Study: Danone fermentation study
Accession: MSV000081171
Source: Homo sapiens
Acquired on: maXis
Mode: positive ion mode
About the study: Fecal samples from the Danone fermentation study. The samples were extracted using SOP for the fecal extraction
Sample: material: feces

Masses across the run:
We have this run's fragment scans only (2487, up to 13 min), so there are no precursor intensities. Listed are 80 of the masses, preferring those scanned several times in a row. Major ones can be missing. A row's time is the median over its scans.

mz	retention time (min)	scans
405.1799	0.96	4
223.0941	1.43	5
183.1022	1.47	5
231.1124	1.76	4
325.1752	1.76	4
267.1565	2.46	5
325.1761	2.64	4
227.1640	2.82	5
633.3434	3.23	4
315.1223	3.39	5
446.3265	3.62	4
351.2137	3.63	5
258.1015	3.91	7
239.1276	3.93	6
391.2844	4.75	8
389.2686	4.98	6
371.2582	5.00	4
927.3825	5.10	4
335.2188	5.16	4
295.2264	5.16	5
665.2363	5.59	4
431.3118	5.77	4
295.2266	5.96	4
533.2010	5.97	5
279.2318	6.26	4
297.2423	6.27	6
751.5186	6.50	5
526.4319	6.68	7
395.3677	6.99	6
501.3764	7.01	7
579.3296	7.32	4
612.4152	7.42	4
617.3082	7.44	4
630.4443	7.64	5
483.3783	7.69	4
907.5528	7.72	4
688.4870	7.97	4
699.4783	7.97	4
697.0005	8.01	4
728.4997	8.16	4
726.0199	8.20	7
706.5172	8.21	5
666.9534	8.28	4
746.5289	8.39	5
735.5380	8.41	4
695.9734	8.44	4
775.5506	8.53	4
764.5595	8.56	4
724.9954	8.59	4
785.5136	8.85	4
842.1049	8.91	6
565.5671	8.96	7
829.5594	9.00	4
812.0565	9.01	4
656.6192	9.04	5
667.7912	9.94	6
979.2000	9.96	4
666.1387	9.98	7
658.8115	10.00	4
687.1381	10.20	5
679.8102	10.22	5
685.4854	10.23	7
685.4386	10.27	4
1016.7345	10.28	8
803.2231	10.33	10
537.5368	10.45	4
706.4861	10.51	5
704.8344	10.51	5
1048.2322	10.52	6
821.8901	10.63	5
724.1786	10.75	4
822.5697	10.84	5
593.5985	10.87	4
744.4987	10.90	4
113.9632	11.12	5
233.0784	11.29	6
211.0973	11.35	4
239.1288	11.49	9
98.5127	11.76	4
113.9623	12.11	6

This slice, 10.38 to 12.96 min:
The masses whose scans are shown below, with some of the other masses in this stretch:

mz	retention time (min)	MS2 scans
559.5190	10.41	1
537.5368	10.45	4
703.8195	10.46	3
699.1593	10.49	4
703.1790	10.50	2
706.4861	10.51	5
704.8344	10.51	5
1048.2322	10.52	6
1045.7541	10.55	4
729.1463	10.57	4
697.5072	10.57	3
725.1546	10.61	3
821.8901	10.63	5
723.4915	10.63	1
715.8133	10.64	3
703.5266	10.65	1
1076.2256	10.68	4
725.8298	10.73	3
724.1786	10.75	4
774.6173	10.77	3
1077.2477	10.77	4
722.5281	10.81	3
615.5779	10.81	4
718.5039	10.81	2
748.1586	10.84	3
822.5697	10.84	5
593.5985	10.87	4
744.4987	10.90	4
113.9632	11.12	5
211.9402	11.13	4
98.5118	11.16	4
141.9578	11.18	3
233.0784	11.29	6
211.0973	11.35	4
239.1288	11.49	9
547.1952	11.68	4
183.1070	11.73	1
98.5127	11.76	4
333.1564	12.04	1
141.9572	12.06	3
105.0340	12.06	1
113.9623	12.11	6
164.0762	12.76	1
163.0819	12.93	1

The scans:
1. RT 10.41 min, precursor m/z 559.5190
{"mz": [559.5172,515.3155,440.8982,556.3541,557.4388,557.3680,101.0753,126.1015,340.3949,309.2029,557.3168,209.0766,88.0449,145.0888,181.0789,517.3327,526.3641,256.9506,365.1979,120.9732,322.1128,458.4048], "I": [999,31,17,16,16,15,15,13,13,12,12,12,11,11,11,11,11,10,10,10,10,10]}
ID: Ion formula probably C34H68N2NaO2+. Another ion of the same compound would help confirm this.

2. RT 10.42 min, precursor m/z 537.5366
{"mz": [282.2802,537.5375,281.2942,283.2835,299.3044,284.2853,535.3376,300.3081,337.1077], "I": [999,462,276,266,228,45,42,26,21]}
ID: Composition C34H69N2O2+; not identified further. This scan alone may not settle the call.

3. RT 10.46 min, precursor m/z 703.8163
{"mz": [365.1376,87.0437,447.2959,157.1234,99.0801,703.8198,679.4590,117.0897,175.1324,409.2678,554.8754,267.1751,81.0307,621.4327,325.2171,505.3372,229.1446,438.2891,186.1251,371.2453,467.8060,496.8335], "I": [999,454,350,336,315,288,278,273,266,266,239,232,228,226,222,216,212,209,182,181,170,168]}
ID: By mass alone: 99.0801 C6H11O+, 87.0437 C4H7O2+.

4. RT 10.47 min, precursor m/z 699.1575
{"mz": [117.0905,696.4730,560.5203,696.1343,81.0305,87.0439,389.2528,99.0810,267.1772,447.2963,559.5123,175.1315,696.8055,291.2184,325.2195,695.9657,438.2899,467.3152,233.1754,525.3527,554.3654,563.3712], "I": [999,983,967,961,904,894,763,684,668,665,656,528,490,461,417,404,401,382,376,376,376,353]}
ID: By mass alone: 117.0905 C6H13O2+, 87.0439 C4H7O2+.

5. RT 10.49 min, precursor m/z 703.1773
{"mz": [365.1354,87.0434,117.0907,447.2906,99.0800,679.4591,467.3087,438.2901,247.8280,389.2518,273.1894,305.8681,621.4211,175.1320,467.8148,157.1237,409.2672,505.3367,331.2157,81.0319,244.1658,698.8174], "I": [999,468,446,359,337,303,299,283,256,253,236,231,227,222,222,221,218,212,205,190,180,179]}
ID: By mass alone: 117.0907 C6H13O2+, 99.0800 C6H11O+.

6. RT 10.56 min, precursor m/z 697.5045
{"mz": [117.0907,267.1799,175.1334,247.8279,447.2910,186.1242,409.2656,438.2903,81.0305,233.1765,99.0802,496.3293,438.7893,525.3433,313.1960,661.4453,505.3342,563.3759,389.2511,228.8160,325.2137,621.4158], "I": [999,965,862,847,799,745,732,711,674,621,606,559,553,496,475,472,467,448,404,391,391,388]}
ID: By mass alone: 117.0907 C6H13O2+, 99.0802 C6H11O+.

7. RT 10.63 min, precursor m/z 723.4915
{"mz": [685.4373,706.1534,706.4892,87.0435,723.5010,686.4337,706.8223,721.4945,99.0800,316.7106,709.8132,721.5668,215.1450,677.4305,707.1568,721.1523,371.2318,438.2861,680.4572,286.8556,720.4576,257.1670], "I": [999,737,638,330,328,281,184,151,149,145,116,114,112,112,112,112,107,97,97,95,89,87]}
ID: By mass alone: 99.0800 C6H11O+, 87.0435 C4H7O2+.

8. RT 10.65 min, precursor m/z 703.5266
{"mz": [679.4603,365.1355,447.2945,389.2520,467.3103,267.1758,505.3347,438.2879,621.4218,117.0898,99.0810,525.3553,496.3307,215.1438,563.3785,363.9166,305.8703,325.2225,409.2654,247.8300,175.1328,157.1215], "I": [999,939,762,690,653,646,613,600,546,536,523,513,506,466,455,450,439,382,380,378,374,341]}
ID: Ion formula probably C44H72NaO5+. Another ion of the same compound would help confirm this. Some main peaks are unassigned, so the spectrum may be mixed.

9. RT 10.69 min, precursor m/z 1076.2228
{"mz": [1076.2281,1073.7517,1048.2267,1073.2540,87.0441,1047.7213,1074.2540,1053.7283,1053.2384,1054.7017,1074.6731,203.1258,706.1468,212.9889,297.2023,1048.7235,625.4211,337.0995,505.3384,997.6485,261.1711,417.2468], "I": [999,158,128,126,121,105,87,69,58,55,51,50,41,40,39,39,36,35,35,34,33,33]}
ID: Precursor loses CO to 1048.2267. By mass alone: 87.0441 C4H7O2+.

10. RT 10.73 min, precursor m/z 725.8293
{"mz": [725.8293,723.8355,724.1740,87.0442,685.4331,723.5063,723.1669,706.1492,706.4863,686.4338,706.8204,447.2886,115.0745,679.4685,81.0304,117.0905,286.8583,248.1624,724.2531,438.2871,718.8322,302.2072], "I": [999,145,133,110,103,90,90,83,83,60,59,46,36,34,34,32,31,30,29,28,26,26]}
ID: By mass alone: 117.0905 C6H13O2+, 87.0442 C4H7O2+.

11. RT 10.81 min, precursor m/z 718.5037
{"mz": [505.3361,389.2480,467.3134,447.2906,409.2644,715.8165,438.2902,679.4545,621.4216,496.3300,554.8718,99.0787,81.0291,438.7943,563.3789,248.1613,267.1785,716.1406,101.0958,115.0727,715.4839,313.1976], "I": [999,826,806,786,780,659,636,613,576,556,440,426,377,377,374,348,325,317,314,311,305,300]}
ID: By mass alone: 101.0958 C6H13O+.

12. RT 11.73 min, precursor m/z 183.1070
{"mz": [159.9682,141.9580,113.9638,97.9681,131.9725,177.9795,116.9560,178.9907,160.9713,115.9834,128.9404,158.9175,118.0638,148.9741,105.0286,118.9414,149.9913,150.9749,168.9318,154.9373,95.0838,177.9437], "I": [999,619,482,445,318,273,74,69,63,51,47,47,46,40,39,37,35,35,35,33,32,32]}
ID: Reads as inorganic or metal-containing ion.

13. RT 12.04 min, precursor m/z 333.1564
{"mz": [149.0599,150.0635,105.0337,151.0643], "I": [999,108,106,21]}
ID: Formula candidates: C14H26N2O5P+ 0.10.

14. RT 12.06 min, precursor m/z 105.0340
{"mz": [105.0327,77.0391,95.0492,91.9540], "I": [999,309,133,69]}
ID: Composition C7H5O+; not identified further.
Fragment ions:
  m/z 77.0391 C6H5+
  m/z 105.0327 C7H5O+ precursor

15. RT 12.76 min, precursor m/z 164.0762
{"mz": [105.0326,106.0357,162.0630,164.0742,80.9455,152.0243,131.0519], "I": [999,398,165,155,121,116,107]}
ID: Ion formula probably C8H12NaO2+. What was isolated is the M+1 isotope of that ion.

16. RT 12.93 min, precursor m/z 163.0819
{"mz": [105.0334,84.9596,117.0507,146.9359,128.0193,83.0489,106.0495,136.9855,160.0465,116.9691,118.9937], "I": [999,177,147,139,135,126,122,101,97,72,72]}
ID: By mass alone: 106.0495 C3H8NO3+, 83.0489 C5H7O+.

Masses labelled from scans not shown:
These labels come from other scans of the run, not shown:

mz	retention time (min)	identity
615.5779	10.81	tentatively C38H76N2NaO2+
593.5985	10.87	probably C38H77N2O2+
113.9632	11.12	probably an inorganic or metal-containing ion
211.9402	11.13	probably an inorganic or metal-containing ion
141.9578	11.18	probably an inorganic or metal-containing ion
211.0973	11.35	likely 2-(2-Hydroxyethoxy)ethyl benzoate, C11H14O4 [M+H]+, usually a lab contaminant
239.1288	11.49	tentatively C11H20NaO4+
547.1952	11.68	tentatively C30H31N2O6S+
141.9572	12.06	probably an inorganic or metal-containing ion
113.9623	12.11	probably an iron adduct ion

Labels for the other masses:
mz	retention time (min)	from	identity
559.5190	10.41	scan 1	tentatively C34H68N2NaO2+
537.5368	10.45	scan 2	probably C34H69N2O2+
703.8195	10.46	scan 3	unknown
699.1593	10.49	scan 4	unknown
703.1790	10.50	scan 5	unknown
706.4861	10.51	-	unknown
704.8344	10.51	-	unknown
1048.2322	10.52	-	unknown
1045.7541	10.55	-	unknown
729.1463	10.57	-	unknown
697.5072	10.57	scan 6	unknown
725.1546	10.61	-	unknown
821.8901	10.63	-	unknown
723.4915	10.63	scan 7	unknown
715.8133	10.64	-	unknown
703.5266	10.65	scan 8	tentatively C44H72NaO5+ (the spectrum may be mixed)
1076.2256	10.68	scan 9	unknown
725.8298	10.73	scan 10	unknown
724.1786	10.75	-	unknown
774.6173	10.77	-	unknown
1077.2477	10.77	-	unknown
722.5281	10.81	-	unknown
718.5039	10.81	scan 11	unknown
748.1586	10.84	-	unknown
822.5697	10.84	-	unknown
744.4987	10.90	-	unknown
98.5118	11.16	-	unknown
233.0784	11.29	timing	probably [M+Na]+ of the molecule that gives 211.0973 (likely 2-(2-Hydroxyethoxy)ethyl benzoate), usually a lab contaminant
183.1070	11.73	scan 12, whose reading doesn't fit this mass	unknown
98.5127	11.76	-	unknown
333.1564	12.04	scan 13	unknown
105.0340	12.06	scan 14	C7H5O+
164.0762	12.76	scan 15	perhaps an isotope peak of C8H12NaO2+
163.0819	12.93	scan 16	unknown

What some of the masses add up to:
- At 11.35 min, 2 masses probably come from one molecule, likely 2-(2-Hydroxyethoxy)ethyl benzoate (C11H14O4), usually a lab contaminant: 211.0973 [M+H]+ and 233.0784 [M+Na]+.